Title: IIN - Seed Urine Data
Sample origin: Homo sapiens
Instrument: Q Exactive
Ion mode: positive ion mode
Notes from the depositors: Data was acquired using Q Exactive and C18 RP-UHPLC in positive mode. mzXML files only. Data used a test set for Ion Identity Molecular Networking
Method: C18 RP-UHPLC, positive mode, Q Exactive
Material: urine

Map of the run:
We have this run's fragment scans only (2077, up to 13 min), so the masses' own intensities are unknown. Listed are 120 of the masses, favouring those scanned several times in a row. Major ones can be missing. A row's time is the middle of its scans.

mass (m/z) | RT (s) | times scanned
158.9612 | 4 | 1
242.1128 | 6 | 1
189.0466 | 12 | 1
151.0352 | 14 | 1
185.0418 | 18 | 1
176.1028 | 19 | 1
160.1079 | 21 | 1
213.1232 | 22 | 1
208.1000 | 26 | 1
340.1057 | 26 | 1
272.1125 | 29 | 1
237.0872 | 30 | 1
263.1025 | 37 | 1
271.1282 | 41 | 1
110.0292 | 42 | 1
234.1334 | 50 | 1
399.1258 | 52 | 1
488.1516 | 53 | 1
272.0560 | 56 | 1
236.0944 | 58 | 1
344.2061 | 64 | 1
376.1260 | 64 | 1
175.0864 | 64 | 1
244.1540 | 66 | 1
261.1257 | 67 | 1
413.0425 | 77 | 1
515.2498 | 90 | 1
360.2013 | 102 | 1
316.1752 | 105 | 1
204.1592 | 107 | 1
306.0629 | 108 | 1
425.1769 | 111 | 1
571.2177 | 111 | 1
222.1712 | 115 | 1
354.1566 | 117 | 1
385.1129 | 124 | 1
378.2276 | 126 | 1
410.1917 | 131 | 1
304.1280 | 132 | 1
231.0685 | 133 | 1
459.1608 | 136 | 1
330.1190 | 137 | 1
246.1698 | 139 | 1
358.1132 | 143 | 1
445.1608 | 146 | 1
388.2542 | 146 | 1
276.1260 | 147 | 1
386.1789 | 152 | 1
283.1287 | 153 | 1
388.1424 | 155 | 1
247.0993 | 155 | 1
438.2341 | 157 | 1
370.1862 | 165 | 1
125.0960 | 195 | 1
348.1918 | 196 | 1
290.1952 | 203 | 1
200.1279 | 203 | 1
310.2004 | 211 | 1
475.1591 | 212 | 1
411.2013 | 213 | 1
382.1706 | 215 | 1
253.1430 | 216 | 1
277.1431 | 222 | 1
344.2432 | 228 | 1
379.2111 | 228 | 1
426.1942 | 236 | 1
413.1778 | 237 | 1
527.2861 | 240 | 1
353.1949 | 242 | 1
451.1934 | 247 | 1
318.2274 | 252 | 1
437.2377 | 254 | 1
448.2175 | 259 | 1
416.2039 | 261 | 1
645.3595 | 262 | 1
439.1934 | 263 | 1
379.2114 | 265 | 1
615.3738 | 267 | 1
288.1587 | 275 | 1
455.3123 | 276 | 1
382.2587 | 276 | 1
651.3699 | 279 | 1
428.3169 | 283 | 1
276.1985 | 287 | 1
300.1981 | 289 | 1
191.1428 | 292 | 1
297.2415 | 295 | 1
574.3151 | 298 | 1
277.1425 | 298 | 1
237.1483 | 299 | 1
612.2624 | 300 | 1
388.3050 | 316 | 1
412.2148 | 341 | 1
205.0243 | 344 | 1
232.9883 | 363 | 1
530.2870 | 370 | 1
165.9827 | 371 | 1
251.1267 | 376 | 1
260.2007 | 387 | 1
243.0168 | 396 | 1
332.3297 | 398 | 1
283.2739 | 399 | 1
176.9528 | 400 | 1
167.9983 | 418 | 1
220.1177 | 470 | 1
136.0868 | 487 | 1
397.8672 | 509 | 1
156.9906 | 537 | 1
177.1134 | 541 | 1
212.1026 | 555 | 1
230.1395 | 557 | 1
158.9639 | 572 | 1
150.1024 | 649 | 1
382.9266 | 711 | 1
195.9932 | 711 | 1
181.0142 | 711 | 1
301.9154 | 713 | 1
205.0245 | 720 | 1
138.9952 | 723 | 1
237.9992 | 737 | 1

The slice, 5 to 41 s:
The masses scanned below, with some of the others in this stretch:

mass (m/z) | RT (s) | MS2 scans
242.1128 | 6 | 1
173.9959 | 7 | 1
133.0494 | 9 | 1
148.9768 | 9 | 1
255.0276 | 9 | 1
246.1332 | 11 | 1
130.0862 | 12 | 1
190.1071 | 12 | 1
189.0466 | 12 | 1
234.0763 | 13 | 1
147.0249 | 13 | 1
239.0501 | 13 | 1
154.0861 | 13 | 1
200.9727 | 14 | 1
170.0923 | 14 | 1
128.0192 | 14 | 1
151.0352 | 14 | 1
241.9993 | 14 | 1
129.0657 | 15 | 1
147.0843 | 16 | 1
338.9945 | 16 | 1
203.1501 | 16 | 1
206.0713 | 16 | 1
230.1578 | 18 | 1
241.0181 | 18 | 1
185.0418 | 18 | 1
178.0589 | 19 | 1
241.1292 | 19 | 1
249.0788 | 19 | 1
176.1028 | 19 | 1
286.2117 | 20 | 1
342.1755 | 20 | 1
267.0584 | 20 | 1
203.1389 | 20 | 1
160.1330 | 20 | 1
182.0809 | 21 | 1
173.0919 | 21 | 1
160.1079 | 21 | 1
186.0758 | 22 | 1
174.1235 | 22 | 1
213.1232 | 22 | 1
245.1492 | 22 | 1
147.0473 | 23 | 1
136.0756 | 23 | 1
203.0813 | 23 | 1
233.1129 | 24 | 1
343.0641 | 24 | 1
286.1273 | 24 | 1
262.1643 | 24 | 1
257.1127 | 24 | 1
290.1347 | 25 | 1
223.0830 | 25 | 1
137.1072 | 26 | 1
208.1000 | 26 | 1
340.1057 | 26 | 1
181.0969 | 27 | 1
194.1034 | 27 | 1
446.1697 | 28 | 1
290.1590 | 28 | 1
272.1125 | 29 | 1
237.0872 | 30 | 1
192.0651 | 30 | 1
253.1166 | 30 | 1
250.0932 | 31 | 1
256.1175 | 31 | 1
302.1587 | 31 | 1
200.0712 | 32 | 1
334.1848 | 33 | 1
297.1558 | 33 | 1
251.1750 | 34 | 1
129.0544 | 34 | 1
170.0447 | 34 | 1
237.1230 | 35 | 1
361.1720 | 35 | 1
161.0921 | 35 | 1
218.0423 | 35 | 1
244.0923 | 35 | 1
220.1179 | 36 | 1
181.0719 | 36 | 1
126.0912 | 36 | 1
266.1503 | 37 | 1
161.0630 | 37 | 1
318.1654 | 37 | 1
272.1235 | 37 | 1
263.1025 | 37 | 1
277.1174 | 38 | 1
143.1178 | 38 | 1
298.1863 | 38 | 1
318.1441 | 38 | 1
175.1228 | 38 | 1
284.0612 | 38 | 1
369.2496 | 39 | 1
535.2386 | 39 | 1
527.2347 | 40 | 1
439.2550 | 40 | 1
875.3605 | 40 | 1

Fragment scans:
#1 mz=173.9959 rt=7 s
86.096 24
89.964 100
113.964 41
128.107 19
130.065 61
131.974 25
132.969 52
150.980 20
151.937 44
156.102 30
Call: Likely iron adduct ion: FeC3H8N3O2+. This scan alone may not settle the call.

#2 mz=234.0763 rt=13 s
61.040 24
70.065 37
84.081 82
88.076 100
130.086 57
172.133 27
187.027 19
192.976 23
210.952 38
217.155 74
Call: By mass alone: 70.065 C4H8N+. No confident formula. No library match.

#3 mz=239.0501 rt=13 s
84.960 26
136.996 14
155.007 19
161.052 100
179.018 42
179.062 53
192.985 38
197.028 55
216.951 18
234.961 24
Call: No confident formula. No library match.

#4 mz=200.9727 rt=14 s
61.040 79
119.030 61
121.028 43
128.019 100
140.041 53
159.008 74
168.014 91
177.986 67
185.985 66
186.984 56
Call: No confident formula. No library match.

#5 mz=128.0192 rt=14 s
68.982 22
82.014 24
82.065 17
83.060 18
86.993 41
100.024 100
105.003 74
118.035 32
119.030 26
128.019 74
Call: Likely magnesium adduct ion: MgC3H6NO3+.

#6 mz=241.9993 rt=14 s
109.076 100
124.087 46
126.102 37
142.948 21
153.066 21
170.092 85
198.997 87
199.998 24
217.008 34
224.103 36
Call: No confident formula. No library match.

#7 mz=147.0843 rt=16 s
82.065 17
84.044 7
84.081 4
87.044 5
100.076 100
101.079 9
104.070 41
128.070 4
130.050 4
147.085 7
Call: Ion C6H12NO3+, likely [M+H]+ of C6H11NO3; structure open. What was isolated is the M+1 isotope of that ion.

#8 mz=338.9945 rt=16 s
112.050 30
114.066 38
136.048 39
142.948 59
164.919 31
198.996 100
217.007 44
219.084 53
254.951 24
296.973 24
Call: By mass alone: 114.066 C4H8N3O+, 112.050 C4H6N3O+. No confident formula. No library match.

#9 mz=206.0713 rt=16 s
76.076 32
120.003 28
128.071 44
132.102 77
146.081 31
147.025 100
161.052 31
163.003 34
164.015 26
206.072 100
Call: By mass alone: 146.081 C6H12NO3+, 132.102 C6H14NO2+, 128.071 C6H10NO2+. No confident formula. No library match.

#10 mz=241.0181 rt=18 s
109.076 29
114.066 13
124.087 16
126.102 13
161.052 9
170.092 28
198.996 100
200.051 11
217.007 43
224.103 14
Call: No confident formula. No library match.

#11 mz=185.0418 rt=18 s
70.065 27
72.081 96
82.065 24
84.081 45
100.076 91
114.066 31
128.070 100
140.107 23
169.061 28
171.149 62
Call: By mass alone: 114.066 C4H8N3O+. No confident formula. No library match.

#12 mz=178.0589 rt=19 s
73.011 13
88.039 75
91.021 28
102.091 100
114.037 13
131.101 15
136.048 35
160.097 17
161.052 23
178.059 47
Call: Tentative composition C6H9N3NaO2+.

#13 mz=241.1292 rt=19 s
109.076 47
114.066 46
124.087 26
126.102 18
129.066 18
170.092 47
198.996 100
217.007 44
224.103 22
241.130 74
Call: Tentatively Anserine, Cn1cncc1CC(NC(=O)CCN)C(=O)O (C10H16N4O3, [M+H]+).
Peaks:
  241.130 = C10H17N4O3+ precursor
  224.103 = C10H14N3O3+ loss of NH3
  170.092 = C7H12N3O2+ loss of C3H5NO
  129.066 = C5H9N2O2+
  126.102 = C6H12N3+
  124.087 = C6H10N3+
  114.066 = C4H8N3O+
  109.076 = C6H9N2+
Structure candidates for C10H16N4O3 [M+H]+, most likely first:
  Anserine, Cn1cncc1CC(NC(=O)CCN)C(=O)O: 0.55
  Balenine, Cn1cnc(CC(NC(=O)CCN)C(=O)O)c1: 0.07
  something else: 0.38

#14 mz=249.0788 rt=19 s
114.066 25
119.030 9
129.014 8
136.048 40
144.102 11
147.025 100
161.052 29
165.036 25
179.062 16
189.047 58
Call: No confident formula. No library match.

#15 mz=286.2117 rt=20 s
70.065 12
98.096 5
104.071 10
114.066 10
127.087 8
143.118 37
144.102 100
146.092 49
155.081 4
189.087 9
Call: Tentative formulas, best first: C14H28N3O3+ 0.70. The first would be C14H27N3O3 as [M+H]+. Under C14H28N3O3+: fragment formulas: 146.092 C5H12N3O2+, 144.102 C7H14NO2+, 143.118 C7H15N2O+, 127.087 C6H11N2O+, 114.066 C4H8N3O+, 104.071 C4H10NO2+, 98.096 C6H12N+, 70.065 C4H8N+. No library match.

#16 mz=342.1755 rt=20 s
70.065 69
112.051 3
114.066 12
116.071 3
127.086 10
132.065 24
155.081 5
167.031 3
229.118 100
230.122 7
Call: Tentative composition C14H24N5O5+.
Peaks:
  229.118 = C10H17N2O4+
  155.081 = C7H11N2O2+
  132.065 = C5H10NO3+
  127.086 = C6H11N2O+
  114.066 = C4H8N3O+
  70.065 = C4H8N+

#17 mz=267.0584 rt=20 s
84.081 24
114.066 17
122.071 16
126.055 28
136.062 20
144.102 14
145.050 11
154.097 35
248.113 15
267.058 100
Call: By mass alone: 136.062 C5H6N5+, 126.055 C6H8NO2+, 114.066 C4H8N3O+, 84.081 C5H10N+. No confident formula. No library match.

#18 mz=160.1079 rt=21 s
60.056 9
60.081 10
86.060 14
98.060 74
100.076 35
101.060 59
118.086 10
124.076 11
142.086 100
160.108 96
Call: Ion C6H14N3O2+, likely [M+H]+ of C6H13N3O2; structure open.
Peaks:
  160.108 = C6H14N3O2+ precursor
  118.086 = C5H12NO2+ loss of CH2N2
  101.060 = C5H9O2+ loss of CH5N3
  100.076 = C5H10NO+ loss of CH4N2O
  98.060 = C5H8NO+ loss of CH6N2O
  86.060 = C4H8NO+ loss of C2H6N2O
  60.081 = C3H10N+
Structure candidates for C6H13N3O2 [M+H]+, most likely first:
  delta-guanidinovaleric acid, N=C(N)NCCCCC(=O)O: 0.14
  something else: 0.86

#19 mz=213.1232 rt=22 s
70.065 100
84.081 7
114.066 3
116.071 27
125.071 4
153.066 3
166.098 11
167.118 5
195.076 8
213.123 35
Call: [M+H]+ of C10H16N2O3; probably Pro-Pro, O=C(O)C1CCCN1C(=O)C1CCCN1 or a near isomer. Class: Carboxylic acids and derivatives.
Peaks:
  213.123 = C10H17N2O3+ precursor
  167.118 = C9H15N2O+ loss of CH2O2
  116.071 = C5H10NO2+ loss of C5H7NO
  84.081 = C5H10N+
  70.065 = C4H8N+

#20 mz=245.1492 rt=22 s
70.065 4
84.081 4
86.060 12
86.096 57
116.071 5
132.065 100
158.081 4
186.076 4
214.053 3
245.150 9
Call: Tentatively CC(C)CC(N)C(=O)N1CC(O)CC1C(=O)O or a related isomer (C11H20N2O4, [M+H]+). Class: Carboxylic acids and derivatives.
Peaks:
  245.150 = C11H21N2O4+ precursor
  132.065 = C5H10NO3+
  116.071 = C5H10NO2+
  86.096 = C5H12N+
  86.060 = C4H8NO+

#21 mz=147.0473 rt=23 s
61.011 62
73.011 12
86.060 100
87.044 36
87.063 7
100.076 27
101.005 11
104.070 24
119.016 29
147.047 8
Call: The ion is C6H11O2S+. This ion alone may not settle the call.
Peaks:
  147.047 = C6H11O2S+ precursor
  119.016 = C4H7O2S+ loss of C2H4
  101.005 = C4H5OS+ loss of C2H6O
  87.044 = C4H7O2+ loss of C2H4S
  73.011 = C3H5S+ loss of C3H6O2
  61.011 = C2H5S+ loss of C4H6O2

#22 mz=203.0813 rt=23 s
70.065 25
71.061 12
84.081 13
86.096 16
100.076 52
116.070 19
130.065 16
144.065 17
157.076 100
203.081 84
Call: The ion is C11H11N2O2+.

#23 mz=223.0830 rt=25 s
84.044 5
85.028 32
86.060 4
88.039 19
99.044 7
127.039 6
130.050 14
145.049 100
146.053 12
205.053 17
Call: By mass alone: 130.050 C5H8NO3+, 99.044 C5H7O2+, 88.039 C3H6NO2+, 85.028 C4H5O2+, 84.044 C4H6NO+. No confident formula. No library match.

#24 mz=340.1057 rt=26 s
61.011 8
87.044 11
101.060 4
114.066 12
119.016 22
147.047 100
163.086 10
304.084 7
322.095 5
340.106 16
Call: Tentative composition C12H22NO8S+.
Peaks:
  340.106 = C12H22NO8S+ precursor
  322.095 = C12H20NO7S+ loss of H2O
  304.084 = C12H18NO6S+ loss of 2 H2O
  147.047 = C6H11O2S+
  119.016 = C4H7O2S+
  101.060 = C5H9O2+
  87.044 = C4H7O2+
  61.011 = C2H5S+

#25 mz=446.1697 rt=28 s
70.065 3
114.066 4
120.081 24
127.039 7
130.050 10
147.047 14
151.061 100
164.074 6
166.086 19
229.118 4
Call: By mass alone: 151.061 C6H7N4O+, 130.050 C5H8NO3+, 127.039 C6H7O3+, 120.081 C8H10N+. Tentative formulas, best first: C17H28N5O7S+ 0.14. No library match.

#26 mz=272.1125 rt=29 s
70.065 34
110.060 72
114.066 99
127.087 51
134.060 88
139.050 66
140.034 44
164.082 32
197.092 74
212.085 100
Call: Tentative composition C12H18NO6+. The call may need more than this one scan.

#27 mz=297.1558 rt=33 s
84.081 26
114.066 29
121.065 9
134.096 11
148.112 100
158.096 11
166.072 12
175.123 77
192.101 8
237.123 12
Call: By mass alone: 158.096 C11H12N+, 148.112 C10H14N+, 134.096 C9H12N+, 121.065 C8H9O+, 114.066 C4H8N3O+, 84.081 C5H10N+. Tentative formulas, best first: C13H21N4O4+ 0.32. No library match.

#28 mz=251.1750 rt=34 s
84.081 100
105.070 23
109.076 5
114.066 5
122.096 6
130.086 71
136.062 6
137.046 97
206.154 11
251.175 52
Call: Ion C14H23N2O2+, likely [M+H]+ of C14H22N2O2; structure open.
Peaks:
  251.175 = C14H23N2O2+ precursor
  206.154 = C13H20NO+ loss of CH3NO
  130.086 = C6H12NO2+
  122.096 = C8H12N+
  109.076 = C6H9N2+
  105.070 = C8H9+
  84.081 = C5H10N+
Structure candidates for C14H22N2O2 [M+H]+, most likely first:
  NC(CCCCNCCc1ccccc1)C(=O)O: 0.21
  6-amino-2-(2-phenylethylamino)hexanoic acid, NCCCCC(NCCc1ccccc1)C(=O)O: 0.19
  something else: 0.60

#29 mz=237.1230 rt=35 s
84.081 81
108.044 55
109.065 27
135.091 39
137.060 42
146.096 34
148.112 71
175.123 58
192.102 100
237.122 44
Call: The ion is C12H17N2O3+.
Peaks:
  237.122 = C12H17N2O3+ precursor
  192.102 = C11H14NO2+ loss of CH3NO
  175.123 = C11H15N2+ loss of CH2O3
  148.112 = C10H14N+ loss of C2H3NO3
  146.096 = C10H12N+ loss of C2H5NO3
  137.060 = C8H9O2+
  135.091 = C8H11N2+
  109.065 = C7H9O+
  108.044 = C6H6NO+
  84.081 = C5H10N+

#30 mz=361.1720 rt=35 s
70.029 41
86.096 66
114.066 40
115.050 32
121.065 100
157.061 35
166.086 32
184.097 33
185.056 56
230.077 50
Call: Ion C14H25N4O7+, likely [M+H]+ of C14H24N4O7; structure open.
Peaks:
  230.077 = C8H12N3O5+
  185.056 = C7H9N2O4+
  184.097 = C9H14NO3+
  166.086 = C9H12NO2+
  157.061 = C6H9N2O3+
  121.065 = C8H9O+
  115.050 = C4H7N2O2+
  114.066 = C4H8N3O+
  86.096 = C5H12N+
  70.029 = C3H4NO+

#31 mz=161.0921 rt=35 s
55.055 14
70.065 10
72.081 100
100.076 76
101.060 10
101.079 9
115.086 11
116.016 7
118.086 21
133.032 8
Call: Ion C6H13N2O3+, likely [M+H]+ of C6H12N2O3; structure open.
Peaks:
  118.086 = C5H12NO2+ loss of HNCO
  115.086 = C5H11N2O+ loss of CH2O2
  101.060 = C5H9O2+ loss of CH4N2O
  100.076 = C5H10NO+ loss of CH3NO2
  72.081 = C4H10N+ loss of C2H3NO3
  70.065 = C4H8N+ loss of C2H5NO3
  55.055 = C4H7+
Structure candidates for C6H12N2O3 [M+H]+, most likely first:
  N-carbamoyl-valine, CC(C)C(NC(N)=O)C(=O)O: 0.35
  something else: 0.65

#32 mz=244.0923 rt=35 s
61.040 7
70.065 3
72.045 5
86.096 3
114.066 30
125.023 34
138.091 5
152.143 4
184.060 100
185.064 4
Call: Tentative formulas, best first: C9H14N3O5+ 0.76. The first would be C9H13N3O5 as [M+H]+. Under C9H14N3O5+: fragment formulas: 184.060 C8H10NO4+, 138.091 C8H12NO+, 125.023 C6H5O3+, 114.066 C4H8N3O+, 72.045 C3H6NO+. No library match.

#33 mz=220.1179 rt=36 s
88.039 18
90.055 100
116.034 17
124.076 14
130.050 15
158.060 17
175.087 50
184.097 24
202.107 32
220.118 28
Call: pantothenic acid, CC(C)(CO)C(O)C(=O)NCCC(=O)O; C9H17NO5, [M+H]+. No standard was run.
Peaks:
  220.118 = C9H18NO5+ precursor
  202.107 = C9H16NO4+ loss of H2O
  184.097 = C9H14NO3+ loss of 2 H2O
  130.050 = C5H8NO3+ loss of C4H10O2
  124.076 = C7H10NO+
  116.034 = C4H6NO3+ from *C(=O)NCCC(=O)O
  90.055 = C3H8NO2+
  88.039 = C3H6NO2+
Structure candidates for C9H17NO5 [M+H]+, most likely first:
  pantothenic acid, CC(C)(CO)C(O)C(=O)NCCC(=O)O: 0.92
  something else: 0.08

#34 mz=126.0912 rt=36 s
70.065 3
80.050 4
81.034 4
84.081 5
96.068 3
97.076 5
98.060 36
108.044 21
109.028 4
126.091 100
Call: The ion is C7H12NO+. May be an in-source fragment.
Peaks:
  126.091 = C7H12NO+ precursor
  98.060 = C5H8NO+ loss of C2H4
  84.081 = C5H10N+ loss of C2H2O
  81.034 = C5H5O+ loss of C2H7N
  80.050 = C5H6N+ loss of C2H6O
  70.065 = C4H8N+ loss of C3H4O

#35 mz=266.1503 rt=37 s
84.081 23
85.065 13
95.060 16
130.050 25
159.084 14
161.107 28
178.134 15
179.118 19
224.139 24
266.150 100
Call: Mass differences fit C2H2O to 224.139. By mass alone: 161.107 C10H13N2+, 130.050 C5H8NO3+, 95.060 C5H7N2+, 85.065 C5H9O+, 84.081 C5H10N+. Tentative formulas, best first: C13H20N3O3+ 0.09. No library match.

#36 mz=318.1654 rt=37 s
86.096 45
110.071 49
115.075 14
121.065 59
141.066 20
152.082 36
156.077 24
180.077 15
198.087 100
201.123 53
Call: Ion C13H24N3O6+, likely [M+H]+ of C13H23N3O6; structure open.
Peaks:
  201.123 = C9H17N2O3+
  198.087 = C8H12N3O3+
  156.077 = C6H10N3O2+
  152.082 = C7H10N3O+
  141.066 = C6H9N2O2+
  121.065 = C8H9O+
  115.075 = C6H11O2+
  110.071 = C5H8N3+
  86.096 = C5H12N+

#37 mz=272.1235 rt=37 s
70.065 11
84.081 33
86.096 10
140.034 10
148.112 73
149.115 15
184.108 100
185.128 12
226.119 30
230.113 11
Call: Ion C11H18N3O5+, likely [M+H]+ of C11H17N3O5; structure open.
Peaks:
  230.113 = C9H16N3O4+ loss of C2H2O
  226.119 = C10H16N3O3+ loss of CH2O2
  185.128 = C9H17N2O2+ loss of C2HNO3
  184.108 = C8H14N3O2+ loss of C3H4O3
  148.112 = C10H14N+
  140.034 = C6H6NO3+
  86.096 = C5H12N+
  84.081 = C5H10N+
  70.065 = C4H8N+

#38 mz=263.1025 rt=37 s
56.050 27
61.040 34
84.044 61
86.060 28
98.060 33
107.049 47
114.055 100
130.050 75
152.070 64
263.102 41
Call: Tentative composition C13H15N2O4+.
Peaks:
  263.102 = C13H15N2O4+ precursor
  152.070 = C8H10NO2+
  130.050 = C5H8NO3+
  114.055 = C5H8NO2+
  107.049 = C7H7O+
  98.060 = C5H8NO+
  86.060 = C4H8NO+
  84.044 = C4H6NO+
  56.050 = C3H6N+

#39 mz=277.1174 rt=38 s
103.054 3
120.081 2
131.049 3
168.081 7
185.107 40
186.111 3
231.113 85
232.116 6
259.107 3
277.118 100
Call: Ion C14H17N2O4+, likely [M+H]+ of C14H16N2O4; structure open. Class: Carboxylic acids and derivatives.
Peaks:
  277.118 = C14H17N2O4+ precursor
  231.113 = C13H15N2O2+ loss of CH2O2
  185.107 = C12H13N2+ loss of C2H4O4
  168.081 = C12H10N+
  131.049 = C9H7O+
Structure candidates for C14H16N2O4 [M+H]+, most likely first:
  N#CCCC(NC(Cc1ccccc1)C(=O)O)C(=O)O (in silico): 0.16
  something else: 0.84

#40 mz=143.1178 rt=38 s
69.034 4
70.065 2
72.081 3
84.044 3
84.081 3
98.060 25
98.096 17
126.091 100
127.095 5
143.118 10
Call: The ion is C7H15N2O+. Class: Pyrrolidines.
Peaks:
  143.118 = C7H15N2O+ precursor
  126.091 = C7H12NO+ loss of NH3
  98.096 = C6H12N+ loss of CH3NO
  98.060 = C5H8NO+ loss of C2H7N

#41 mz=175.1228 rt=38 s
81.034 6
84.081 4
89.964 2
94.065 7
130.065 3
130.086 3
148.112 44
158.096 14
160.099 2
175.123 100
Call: The ion is C11H15N2+.
Peaks:
  175.123 = C11H15N2+ precursor
  158.096 = C11H12N+ loss of NH3
  148.112 = C10H14N+ loss of HCN
  130.065 = C9H8N+ loss of C2H7N
  94.065 = C6H8N+ loss of C5H7N
  84.081 = C5H10N+ loss of C6H5N

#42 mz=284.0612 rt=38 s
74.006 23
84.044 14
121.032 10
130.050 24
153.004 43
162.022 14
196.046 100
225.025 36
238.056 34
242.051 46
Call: Tentative composition C9H18NO5S2+.
Peaks:
  242.051 = C7H16NO4S2+ loss of C2H2O
  238.056 = C8H16NO3S2+ loss of CH2O2
  225.025 = C7H13O4S2+ loss of C2H5NO
  196.046 = C6H14NO2S2+ loss of C3H4O3
  162.022 = C5H8NO3S+
  153.004 = C4H9O2S2+
  130.050 = C5H8NO3+
  121.032 = C4H9O2S+
  84.044 = C4H6NO+
  74.006 = C2H4NS+

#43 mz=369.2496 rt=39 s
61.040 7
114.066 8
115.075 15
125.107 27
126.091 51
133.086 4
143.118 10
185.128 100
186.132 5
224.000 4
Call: The ion is C18H33N4O4+.
Peaks:
  185.128 = C9H17N2O2+
  143.118 = C7H15N2O+
  126.091 = C7H12NO+
  125.107 = C7H13N2+
  115.075 = C6H11O2+
  114.066 = C4H8N3O+

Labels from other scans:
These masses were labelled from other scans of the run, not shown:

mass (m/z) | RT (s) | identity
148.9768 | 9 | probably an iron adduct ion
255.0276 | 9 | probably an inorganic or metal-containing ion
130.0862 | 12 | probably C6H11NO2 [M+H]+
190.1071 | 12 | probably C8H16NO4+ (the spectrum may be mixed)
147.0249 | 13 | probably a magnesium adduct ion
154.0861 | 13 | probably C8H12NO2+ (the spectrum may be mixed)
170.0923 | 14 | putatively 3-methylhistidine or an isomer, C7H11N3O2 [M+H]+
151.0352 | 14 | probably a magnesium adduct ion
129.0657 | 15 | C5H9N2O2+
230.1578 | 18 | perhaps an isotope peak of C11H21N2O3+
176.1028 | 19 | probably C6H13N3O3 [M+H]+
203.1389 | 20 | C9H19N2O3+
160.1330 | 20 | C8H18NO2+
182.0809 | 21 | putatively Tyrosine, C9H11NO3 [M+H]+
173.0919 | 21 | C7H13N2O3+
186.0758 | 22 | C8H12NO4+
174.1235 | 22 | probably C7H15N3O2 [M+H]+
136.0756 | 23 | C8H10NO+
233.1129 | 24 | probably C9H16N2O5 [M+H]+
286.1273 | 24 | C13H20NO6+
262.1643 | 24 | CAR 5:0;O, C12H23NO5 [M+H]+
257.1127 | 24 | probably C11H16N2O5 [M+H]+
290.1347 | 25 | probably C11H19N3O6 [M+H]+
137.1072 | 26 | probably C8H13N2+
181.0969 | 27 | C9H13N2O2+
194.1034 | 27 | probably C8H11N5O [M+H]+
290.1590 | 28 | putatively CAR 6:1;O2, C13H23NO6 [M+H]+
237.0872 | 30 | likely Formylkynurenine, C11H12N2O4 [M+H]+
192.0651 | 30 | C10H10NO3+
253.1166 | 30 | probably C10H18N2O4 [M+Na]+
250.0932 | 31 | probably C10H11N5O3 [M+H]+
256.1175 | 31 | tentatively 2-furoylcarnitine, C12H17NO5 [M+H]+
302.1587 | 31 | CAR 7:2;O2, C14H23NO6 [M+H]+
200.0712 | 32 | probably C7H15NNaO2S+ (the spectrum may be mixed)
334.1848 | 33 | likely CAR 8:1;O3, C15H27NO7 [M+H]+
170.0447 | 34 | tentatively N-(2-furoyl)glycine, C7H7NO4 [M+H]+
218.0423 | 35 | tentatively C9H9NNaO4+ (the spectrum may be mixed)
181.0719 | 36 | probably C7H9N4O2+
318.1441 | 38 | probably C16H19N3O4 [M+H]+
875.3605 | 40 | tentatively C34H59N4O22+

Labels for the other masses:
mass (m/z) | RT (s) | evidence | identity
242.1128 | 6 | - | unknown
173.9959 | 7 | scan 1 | probably an iron adduct ion
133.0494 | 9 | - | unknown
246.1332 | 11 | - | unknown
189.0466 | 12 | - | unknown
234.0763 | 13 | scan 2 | unknown
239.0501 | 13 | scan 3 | unknown
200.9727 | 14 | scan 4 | unknown
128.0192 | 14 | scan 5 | probably a magnesium adduct ion
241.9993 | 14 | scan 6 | unknown
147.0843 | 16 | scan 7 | perhaps an isotope peak of C6H12NO3+
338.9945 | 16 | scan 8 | unknown
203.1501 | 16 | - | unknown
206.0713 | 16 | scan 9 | unknown
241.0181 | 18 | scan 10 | unknown
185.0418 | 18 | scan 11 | unknown
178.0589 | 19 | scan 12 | tentatively C6H9N3NaO2+
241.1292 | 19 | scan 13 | tentatively Anserine, C10H16N4O3 [M+H]+
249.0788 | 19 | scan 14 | unknown
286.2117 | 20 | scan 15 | unknown
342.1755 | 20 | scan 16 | tentatively C14H24N5O5+
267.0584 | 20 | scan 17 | unknown
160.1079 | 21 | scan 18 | probably C6H13N3O2 [M+H]+
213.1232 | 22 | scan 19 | likely Pro-Pro or an isomer, C10H16N2O3 [M+H]+
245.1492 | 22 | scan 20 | tentatively CC(C)CC(N)C(=O)N1CC(O)CC1C(=O)O or an isomer, C11H20N2O4 [M+H]+
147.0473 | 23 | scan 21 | probably C6H11O2S+
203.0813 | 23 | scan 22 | probably C11H11N2O2+
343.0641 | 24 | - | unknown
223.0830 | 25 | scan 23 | unknown
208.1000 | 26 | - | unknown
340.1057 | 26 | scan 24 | tentatively C12H22NO8S+
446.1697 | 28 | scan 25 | unknown
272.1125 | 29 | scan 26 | tentatively C12H18NO6+
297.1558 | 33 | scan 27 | unknown
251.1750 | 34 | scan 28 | probably C14H22N2O2 [M+H]+
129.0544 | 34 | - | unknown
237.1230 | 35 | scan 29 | C12H17N2O3+
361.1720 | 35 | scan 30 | probably C14H24N4O7 [M+H]+
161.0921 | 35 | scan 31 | probably C6H12N2O3 [M+H]+
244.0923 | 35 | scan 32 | unknown
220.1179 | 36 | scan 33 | pantothenic acid, C9H17NO5 [M+H]+
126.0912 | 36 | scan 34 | C7H12NO+
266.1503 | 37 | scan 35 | unknown
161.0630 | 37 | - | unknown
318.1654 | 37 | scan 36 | probably C13H23N3O6 [M+H]+
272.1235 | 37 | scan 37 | probably C11H17N3O5 [M+H]+
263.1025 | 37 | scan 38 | tentatively C13H15N2O4+
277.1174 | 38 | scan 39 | probably C14H16N2O4 [M+H]+
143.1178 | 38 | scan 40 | C7H15N2O+
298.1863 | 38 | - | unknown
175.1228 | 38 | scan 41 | C11H15N2+
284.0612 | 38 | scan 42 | tentatively C9H18NO5S2+
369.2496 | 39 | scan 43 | C18H33N4O4+
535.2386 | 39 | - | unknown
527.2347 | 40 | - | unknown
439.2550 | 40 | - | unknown